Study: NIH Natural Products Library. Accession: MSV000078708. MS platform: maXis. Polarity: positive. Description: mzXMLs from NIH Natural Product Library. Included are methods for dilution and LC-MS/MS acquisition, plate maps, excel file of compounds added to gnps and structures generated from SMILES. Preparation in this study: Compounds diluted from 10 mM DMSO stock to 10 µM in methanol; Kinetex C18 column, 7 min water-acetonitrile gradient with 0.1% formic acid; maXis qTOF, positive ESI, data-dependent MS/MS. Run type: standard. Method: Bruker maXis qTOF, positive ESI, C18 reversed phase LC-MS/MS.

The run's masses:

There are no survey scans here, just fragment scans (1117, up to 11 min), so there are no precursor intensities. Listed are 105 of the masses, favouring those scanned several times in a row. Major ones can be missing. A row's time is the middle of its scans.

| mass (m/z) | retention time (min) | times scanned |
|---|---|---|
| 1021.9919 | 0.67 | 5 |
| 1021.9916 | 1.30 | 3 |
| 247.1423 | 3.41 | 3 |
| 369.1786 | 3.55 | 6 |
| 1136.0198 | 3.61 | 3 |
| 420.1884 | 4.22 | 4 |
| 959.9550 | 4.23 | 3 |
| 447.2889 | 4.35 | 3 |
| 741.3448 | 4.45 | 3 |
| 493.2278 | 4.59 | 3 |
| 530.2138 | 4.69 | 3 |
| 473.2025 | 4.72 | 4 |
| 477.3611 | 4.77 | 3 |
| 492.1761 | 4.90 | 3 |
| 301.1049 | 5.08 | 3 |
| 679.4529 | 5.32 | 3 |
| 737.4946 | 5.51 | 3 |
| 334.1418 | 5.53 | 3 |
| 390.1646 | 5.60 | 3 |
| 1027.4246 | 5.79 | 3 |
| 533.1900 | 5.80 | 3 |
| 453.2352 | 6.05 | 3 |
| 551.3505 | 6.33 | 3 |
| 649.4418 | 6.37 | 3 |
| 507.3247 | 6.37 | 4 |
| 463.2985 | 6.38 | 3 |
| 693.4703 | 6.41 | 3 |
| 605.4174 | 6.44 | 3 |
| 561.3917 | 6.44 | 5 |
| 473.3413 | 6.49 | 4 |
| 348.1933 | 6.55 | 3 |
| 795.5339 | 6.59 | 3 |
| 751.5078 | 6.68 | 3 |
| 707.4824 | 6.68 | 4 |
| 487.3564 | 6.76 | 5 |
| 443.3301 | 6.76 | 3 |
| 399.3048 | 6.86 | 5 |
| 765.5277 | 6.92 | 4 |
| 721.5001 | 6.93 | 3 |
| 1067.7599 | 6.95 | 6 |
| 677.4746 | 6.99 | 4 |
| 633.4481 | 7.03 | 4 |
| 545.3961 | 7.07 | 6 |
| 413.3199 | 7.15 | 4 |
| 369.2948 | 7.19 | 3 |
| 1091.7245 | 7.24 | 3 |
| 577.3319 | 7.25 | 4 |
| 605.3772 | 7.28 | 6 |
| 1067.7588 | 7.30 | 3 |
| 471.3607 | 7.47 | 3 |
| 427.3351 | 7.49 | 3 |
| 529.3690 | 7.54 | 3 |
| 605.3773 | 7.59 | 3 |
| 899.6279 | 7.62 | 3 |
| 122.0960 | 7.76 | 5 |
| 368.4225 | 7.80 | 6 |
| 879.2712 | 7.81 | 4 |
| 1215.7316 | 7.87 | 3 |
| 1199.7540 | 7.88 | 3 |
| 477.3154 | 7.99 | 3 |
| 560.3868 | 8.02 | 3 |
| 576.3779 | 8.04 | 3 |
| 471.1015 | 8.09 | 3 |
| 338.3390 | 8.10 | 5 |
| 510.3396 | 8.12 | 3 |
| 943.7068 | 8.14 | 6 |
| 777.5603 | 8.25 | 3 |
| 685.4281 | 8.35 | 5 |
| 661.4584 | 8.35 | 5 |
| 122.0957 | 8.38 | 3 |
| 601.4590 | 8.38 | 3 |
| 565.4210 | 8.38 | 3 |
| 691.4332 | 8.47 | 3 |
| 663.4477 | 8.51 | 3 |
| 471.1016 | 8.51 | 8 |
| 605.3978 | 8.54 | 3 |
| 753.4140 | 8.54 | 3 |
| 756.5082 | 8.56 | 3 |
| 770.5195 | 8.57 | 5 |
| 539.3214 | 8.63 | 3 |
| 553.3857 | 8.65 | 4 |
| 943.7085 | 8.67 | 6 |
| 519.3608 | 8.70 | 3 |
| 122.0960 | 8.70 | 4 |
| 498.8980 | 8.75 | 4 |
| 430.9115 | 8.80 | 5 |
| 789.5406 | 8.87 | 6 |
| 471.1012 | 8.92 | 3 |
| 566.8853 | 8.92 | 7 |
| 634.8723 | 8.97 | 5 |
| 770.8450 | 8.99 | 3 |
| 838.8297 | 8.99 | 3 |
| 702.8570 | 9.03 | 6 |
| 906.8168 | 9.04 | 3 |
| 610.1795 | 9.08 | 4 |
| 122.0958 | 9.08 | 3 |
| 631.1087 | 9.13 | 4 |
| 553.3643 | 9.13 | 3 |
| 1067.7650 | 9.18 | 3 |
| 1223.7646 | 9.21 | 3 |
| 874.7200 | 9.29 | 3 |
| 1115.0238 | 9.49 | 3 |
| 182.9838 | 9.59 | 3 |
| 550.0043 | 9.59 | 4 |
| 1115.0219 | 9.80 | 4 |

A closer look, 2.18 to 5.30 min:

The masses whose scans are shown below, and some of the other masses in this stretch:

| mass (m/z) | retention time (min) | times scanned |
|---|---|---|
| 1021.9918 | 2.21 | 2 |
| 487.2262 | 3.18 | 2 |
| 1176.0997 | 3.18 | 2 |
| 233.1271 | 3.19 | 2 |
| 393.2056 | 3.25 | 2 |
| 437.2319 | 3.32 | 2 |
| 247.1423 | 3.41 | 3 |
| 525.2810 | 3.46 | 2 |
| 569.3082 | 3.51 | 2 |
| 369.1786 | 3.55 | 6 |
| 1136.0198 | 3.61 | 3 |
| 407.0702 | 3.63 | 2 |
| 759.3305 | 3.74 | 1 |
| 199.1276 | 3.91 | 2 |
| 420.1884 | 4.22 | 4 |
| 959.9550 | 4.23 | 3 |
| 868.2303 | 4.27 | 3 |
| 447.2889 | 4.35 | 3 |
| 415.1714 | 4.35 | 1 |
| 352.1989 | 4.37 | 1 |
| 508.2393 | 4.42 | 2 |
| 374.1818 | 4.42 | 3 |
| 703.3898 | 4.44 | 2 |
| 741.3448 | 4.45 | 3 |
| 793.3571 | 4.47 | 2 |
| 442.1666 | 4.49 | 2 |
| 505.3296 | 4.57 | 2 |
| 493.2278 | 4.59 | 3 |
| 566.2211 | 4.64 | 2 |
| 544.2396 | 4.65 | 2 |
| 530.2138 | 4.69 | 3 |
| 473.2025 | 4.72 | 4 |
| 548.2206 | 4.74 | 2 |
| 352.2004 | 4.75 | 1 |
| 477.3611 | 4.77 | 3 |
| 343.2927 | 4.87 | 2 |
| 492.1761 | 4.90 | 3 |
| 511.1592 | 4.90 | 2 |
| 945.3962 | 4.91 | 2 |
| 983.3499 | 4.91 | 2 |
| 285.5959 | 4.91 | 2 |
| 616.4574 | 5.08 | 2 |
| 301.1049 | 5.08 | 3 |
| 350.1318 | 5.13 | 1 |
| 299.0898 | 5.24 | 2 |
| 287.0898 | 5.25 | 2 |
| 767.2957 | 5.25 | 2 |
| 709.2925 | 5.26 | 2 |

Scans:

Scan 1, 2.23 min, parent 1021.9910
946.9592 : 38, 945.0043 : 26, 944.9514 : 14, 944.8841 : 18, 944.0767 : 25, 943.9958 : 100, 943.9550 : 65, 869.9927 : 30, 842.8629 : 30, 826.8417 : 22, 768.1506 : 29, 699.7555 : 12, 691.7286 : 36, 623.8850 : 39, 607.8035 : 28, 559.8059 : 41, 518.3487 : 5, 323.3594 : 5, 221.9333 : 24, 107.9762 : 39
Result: Precursor loses C2H5NO2 to 946.9592, C6H6 to 943.9550.

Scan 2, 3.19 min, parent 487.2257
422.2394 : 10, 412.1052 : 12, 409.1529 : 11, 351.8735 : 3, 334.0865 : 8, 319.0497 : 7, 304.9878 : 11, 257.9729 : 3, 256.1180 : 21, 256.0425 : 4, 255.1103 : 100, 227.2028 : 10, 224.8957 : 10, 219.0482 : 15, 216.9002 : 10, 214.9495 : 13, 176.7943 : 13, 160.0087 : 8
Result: Tentative formulas, best first: C20H36N2NaO10+, score 0.10.

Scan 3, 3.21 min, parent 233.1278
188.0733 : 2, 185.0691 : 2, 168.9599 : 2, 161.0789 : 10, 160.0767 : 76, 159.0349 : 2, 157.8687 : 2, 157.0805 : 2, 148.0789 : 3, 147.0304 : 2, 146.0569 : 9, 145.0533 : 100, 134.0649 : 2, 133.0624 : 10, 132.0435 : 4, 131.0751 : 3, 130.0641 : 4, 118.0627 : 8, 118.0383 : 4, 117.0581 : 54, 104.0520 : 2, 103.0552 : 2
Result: C13H17N2O2+; most likely C13H16N2O2 as [M+H]+. No structure assigned. Estimated probability 0.93. Class: Indoles and derivatives.
Peak formulas, by exact mass:
- 160.0767 = C10H10NO+ (C3H7NO lost)

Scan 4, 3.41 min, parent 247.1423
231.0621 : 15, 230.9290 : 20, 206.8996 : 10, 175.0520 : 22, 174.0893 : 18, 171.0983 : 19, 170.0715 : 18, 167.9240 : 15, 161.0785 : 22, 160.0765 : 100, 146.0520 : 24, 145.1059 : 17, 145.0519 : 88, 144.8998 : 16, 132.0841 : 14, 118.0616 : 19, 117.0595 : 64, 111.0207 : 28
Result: Tentative formulas, best first: C14H19N2O2+, score 0.27.

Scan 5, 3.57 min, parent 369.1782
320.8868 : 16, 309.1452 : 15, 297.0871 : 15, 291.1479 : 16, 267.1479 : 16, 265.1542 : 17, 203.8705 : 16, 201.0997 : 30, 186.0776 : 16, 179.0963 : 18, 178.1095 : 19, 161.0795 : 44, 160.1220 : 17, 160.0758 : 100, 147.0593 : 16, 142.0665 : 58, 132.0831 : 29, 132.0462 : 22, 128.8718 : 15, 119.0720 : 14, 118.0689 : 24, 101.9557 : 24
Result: [M+H]+ of C21H24N2O4; probably Mitraphylline, COC(=O)C1=COC(C)C2CN3CCC4(C(=O)Nc5ccccc54)C3CC12 or a near isomer. Estimated probability 0.88.
Peak formulas, by exact mass:
- 119.0720 = C5H11O3+
- 132.0462 = C8H6NO+
- 142.0665 = C10H8N+
- 160.0758 = C10H10NO+
- 178.1095 = C7H16NO4+ (C14H9N lost)
- 186.0776 = C8H12NO4+ (C13H13N lost)
- 265.1542 = C14H21N2O3+ (C7H4O lost)
- 267.1479 = C17H19N2O+ (C4H6O3 lost)
- 291.1479 = C19H19N2O+ (C2H6O3 lost)
- 297.0871 = C16H13N2O4+ (C5H12 lost)
Candidates for C21H24N2O4 [M+H]+, with the chance of each:
- 36% Mitraphylline, COC(=O)C1=COC(C)C2CN3CCC4(C(=O)Nc5ccccc54)C3CC12
- 24% 18,19-dehydrocorynoxinic acid B, C=CC1CN2CCC3(C(=O)Nc4ccccc43)C2CC1C(=COC)C(=O)O
- 9% COC(=O)C1=COC(C)C2CN3CCC4(Nc5ccccc5C4=O)C3CC12
- 31% other

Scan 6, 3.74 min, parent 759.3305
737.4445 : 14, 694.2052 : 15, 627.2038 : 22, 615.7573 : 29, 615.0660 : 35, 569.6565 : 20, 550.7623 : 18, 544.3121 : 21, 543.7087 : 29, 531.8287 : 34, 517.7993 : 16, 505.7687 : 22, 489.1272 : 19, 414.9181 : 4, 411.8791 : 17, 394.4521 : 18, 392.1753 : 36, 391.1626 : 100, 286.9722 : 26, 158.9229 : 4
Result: Tentative composition C42H48N4NaO8+. Another ion of the same compound would help confirm this. Some main peaks are unassigned, so the spectrum may be mixed.

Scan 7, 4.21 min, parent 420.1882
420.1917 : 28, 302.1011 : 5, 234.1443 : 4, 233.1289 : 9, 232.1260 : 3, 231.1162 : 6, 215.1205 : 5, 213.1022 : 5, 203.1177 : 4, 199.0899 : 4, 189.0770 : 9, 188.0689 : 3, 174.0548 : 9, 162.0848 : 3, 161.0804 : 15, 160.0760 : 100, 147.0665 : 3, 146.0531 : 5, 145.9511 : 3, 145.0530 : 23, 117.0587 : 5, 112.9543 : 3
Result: Tentative composition C24H26N3O4+. Estimated probability 0.54.
Peak formulas, by exact mass:
- 160.0760 = C10H10NO+
- 174.0548 = C10H8NO2+
- 203.1177 = C12H15N2O+
- 213.1022 = C13H13N2O+
- 215.1205 = C13H15N2O+
- 233.1289 = C13H17N2O2+ (C11H9NO2 lost)
- 420.1917 = C24H26N3O4+ precursor

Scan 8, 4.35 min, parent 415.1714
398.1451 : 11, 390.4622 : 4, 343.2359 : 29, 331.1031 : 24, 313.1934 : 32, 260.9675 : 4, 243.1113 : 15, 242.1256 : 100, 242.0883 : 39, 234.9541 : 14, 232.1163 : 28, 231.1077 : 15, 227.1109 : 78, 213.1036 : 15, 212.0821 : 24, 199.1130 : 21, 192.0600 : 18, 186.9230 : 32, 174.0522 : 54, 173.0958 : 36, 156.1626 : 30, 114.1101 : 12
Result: Tentative formulas, best first: C19H31N2O4S2+, score 0.16. Precursor loses NH3 to 398.1451.

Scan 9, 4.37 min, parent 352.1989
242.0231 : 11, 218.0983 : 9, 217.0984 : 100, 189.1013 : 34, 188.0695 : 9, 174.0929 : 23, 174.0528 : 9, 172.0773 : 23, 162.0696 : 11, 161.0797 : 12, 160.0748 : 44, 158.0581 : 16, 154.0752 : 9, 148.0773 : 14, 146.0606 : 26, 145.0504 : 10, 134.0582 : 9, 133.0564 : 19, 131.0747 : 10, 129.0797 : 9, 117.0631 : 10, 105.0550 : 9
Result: [M+H]+ of C21H25N3O2; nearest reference CC(C)c1ccc(NC(=O)N2CC3CC(C2)c2cccc(=O)n2C3)cc1, or a close isomer. Compound class: Lupin alkaloids.
Peak formulas, by exact mass:
- 146.0606 = C9H8NO+
- 148.0773 = C9H10NO+
- 160.0748 = C10H10NO+ (C11H16N2O lost)
- 172.0773 = C11H10NO+ (C10H16N2O lost)
- 174.0929 = C11H12NO+ (C10H14N2O lost)
- 188.0695 = C11H10NO2+ (C10H16N2 lost)
- 189.1013 = C11H13N2O+ (C10H13NO lost)
- 217.0984 = C12H13N2O2+ (C9H13N lost)
- 218.0983 = C16H12N+ (C5H14N2O2 lost)

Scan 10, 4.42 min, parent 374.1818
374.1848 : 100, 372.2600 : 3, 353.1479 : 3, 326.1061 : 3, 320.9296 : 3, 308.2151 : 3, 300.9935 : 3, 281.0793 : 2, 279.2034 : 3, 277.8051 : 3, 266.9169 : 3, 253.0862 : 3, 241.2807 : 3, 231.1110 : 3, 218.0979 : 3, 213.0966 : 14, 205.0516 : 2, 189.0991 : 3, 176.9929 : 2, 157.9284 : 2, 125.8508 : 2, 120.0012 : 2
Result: Appears at about the same time as scan 9, and the two masses fit one molecule, C21H25N3O2, as [M+H]+ there and [M+Na]+ here. So this ion is probably C21H25N3NaO2+.

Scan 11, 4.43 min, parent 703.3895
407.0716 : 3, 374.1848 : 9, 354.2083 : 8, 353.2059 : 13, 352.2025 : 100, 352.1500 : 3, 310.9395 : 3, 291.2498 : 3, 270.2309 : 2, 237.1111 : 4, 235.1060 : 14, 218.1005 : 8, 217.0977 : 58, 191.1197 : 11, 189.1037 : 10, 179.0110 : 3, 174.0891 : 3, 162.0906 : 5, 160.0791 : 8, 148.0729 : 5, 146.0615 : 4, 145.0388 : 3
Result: Appears at about the same time as scan 9, and together they fit one molecule, C21H25N3O2, as [M+H]+ there and [2M+H]+ here. So this ion is probably C42H51N6O4+.
Peak formulas, by exact mass:
- 146.0615 = C9H8NO+
- 148.0729 = C4H10N3O3+
- 189.1037 = C11H13N2O+
- 191.1197 = C11H15N2O+
- 217.0977 = C12H13N2O2+
- 235.1060 = C12H15N2O3+

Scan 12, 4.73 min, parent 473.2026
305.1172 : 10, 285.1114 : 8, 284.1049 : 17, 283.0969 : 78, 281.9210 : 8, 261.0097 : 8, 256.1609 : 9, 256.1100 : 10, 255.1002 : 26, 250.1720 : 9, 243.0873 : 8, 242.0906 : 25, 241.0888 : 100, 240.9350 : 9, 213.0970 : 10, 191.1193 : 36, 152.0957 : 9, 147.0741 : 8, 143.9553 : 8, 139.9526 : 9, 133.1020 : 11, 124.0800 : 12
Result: C28H28N2O5, [M+H]+: Cc1oc2cc3oc(=O)c(CCC(=O)N4CC5CC(C4)c4cccc(=O)n4C5)c(C)c3cc2c1C or an isomer (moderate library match). The isomer Cc1coc2c(C)c3oc(=O)c(CCC(=O)N4CC5CC(C4)c4cccc(=O)n4C5)c(C)c3cc12 fits about as well. Class: Phenylpropanoids and polyketides > Coumarins and derivatives.
Peak formulas, by exact mass:
- 191.1193 = C11H15N2O+
- 283.0969 = C17H15O4+ (C11H14N2O lost)

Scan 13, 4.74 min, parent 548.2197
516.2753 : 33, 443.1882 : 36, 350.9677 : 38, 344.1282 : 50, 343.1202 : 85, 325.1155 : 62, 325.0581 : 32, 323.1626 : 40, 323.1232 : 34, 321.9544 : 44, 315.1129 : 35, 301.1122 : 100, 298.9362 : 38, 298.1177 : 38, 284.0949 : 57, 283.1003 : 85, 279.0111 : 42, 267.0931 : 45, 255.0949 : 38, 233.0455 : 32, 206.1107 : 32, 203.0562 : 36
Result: Unknown.

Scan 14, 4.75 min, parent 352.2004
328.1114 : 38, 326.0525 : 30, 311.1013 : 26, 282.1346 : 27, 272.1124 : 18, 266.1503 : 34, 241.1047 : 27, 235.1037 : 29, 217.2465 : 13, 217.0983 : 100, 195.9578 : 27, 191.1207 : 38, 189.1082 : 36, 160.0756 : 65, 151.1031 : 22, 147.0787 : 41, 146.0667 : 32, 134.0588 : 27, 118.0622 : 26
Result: [M+H]+ of C21H25N3O2, probably CC(C)c1ccc(NC(=O)N2CC3CC(C2)c2cccc(=O)n2C3)cc1. Estimated probability 0.71.
Peak formulas, by exact mass:
- 118.0622 = C3H8N3O2+
- 134.0588 = C8H8NO+
- 160.0756 = C10H10NO+ (C11H16N2O lost)
- 191.1207 = C11H15N2O+ (piece *N1CC2CC(C1)c1cccc(=O)n1C2)
- 217.0983 = C12H13N2O2+ (piece *C(=O)N1CC2CC(C1)c1cccc(=O)n1C2)
- 241.1047 = C19H13+
Candidates for C21H25N3O2 [M+H]+, with the chance of each:
- 71% CC(C)c1ccc(NC(=O)N2CC3CC(C2)c2cccc(=O)n2C3)cc1
- 29% other

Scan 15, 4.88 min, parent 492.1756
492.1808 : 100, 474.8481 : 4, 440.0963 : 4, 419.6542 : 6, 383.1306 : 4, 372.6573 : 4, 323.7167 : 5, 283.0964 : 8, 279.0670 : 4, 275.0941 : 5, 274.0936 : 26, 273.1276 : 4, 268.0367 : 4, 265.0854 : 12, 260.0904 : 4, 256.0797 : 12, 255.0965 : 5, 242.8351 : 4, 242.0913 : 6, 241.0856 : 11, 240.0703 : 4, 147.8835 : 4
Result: Composition C29H27NNaO5+; not identified further. Another ion of the same compound would help confirm this.

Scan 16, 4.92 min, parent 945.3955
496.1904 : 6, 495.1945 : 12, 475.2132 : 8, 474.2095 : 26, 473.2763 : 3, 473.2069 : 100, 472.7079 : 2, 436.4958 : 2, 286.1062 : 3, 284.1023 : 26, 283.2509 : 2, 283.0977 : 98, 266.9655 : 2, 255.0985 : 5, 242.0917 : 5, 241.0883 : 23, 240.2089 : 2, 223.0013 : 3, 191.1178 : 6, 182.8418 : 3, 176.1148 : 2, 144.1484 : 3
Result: Tentative composition C56H57N4O10+. Another ion of the same compound would help confirm this. Estimated probability 0.61.
Peak formulas, by exact mass:
- 191.1178 = C11H15N2O+
- 241.0883 = C15H13O3+
- 255.0985 = C11H15N2O5+

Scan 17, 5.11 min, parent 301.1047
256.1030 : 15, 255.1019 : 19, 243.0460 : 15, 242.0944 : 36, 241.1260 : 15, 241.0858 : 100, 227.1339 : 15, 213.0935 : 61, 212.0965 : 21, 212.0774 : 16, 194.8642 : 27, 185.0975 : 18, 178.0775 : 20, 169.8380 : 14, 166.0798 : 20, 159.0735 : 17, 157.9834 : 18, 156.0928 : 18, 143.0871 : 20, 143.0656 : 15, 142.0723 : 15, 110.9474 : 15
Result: Tentative composition C17H17O5+. Estimated probability 0.54.
Peak formulas, by exact mass:
- 143.0871 = C11H11+ (C6H6O5 lost)
- 185.0975 = C13H13O+ (C4H4O4 lost)
- 213.0935 = C14H13O2+ (C3H4O3 lost)
- 241.0858 = C15H13O3+ (C2H4O2 lost)
- 255.1019 = C16H15O3+ (CH2O2 lost)
Candidates for C17H16O5 [M+H]+, with the chance of each:
- 19% Cc1oc2cc3oc(=O)c(CCC(=O)O)c(C)c3cc2c1C
- 9% Cc1coc2c(C)c3oc(=O)c(CCC(=O)O)c(C)c3cc12
- 72% other

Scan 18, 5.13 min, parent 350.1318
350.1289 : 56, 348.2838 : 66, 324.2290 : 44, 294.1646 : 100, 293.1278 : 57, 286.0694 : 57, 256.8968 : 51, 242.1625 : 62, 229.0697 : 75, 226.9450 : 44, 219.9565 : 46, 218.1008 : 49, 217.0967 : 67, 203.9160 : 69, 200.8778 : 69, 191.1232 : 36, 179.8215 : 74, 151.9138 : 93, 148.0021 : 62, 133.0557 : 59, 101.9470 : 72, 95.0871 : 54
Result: Tentative composition C19H21NNaO4+. Another ion of the same compound would help confirm this. Some main peaks are unassigned, so the spectrum may be mixed.

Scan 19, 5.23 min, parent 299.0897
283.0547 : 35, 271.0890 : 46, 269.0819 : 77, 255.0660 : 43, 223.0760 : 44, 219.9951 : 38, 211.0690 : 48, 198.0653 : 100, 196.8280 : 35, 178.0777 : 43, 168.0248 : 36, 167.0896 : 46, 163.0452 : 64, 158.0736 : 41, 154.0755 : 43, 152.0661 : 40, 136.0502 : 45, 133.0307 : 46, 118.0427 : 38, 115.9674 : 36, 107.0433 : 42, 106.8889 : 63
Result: Tentative composition C17H15O5+. This scan alone may not settle the call. Some main peaks are unassigned, so the spectrum may be mixed.

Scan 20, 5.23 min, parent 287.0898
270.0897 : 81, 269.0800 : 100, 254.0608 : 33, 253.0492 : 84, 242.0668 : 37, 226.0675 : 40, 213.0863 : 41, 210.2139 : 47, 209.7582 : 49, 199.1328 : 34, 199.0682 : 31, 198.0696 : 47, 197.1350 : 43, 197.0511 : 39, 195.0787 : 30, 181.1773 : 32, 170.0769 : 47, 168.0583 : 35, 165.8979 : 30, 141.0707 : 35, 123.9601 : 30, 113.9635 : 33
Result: Tentative composition C16H15O5+. Some main peaks are unassigned, so the spectrum may be mixed.

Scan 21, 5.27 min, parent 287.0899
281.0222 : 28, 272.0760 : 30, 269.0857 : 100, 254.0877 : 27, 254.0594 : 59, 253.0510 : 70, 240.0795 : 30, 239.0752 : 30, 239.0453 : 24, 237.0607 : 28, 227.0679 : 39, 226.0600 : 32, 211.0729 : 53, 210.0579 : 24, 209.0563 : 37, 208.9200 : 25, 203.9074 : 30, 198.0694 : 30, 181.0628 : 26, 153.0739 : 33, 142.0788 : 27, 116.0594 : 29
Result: Tentative composition C16H15O5+. Some main peaks are unassigned, so the spectrum may be mixed.

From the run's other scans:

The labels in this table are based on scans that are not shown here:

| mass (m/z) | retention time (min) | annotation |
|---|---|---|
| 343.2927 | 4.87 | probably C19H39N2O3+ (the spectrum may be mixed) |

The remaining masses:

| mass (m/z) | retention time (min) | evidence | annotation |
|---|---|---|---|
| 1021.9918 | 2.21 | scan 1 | unassigned |
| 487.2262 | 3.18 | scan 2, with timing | probably [2M+Na]+ of the molecule that gives 233.1271 (C13H16N2O2) |
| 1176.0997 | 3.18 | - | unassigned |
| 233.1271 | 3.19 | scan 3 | probably C13H16N2O2 [M+H]+ |
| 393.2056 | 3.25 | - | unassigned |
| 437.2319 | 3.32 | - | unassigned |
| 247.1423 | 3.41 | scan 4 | unassigned |
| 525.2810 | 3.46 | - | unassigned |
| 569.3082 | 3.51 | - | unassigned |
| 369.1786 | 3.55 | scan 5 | likely Mitraphylline or an isomer, C21H24N2O4 [M+H]+ |
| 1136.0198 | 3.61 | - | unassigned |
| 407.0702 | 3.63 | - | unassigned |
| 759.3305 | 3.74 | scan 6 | tentatively C42H48N4NaO8+ (the spectrum may be mixed) |
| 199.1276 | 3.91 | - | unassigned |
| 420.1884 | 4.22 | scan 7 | tentatively C24H26N3O4+ |
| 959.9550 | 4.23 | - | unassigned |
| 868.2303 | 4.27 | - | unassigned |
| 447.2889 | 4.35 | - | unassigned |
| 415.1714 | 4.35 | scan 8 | unassigned |
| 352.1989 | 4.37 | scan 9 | tentatively CC(C)c1ccc(NC(=O)N2CC3CC(C2)c2cccc(=O)n2C3)cc1 or an isomer, C21H25N3O2 [M+H]+ |
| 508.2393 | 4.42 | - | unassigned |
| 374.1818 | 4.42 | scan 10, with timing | probably [M+Na]+ of the molecule that gives 352.1989 (C21H25N3O2) |
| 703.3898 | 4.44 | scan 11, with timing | probably [2M+H]+ of the molecule that gives 352.1989 (C21H25N3O2) |
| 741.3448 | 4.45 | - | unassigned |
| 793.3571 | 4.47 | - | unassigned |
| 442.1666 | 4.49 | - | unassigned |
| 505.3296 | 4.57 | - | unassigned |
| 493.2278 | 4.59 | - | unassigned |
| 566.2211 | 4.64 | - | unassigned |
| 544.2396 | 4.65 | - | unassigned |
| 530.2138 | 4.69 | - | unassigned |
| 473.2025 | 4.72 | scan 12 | tentatively Cc1oc2cc3oc(=O)c(CCC(=O)N4CC5CC(C4)c4cccc(=O)n4C5)c(C)c3cc2c1C or an isomer, C28H28N2O5 [M+H]+ |
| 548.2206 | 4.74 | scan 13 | unassigned |
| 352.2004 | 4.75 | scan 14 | likely CC(C)c1ccc(NC(=O)N2CC3CC(C2)c2cccc(=O)n2C3)cc1, C21H25N3O2 [M+H]+ |
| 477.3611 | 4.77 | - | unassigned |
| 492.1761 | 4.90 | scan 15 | probably C29H27NNaO5+ |
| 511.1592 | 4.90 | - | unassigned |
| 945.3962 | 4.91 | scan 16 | tentatively C56H57N4O10+ |
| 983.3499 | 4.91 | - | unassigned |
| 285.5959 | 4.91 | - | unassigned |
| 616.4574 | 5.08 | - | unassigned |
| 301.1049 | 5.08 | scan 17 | tentatively C17H17O5+ |
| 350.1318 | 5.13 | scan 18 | tentatively C19H21NNaO4+ (the spectrum may be mixed) |
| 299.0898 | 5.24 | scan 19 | tentatively C17H15O5+ (the spectrum may be mixed) |
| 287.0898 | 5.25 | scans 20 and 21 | tentatively C16H15O5+ (the spectrum may be mixed) |
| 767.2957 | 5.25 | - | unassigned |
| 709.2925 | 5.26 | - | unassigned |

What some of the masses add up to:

- At 3.19 min, 2 masses probably come from one molecule, C13H16N2O2: 233.1271 [M+H]+ and 487.2262 [2M+Na]+.
- At 4.37 min, 3 masses probably come from one molecule, tentatively CC(C)c1ccc(NC(=O)N2CC3CC(C2)c2cccc(=O)n2C3)cc1 or an isomer (C21H25N3O2): 352.1989 [M+H]+, 374.1818 [M+Na]+ and 703.3898 [2M+H]+.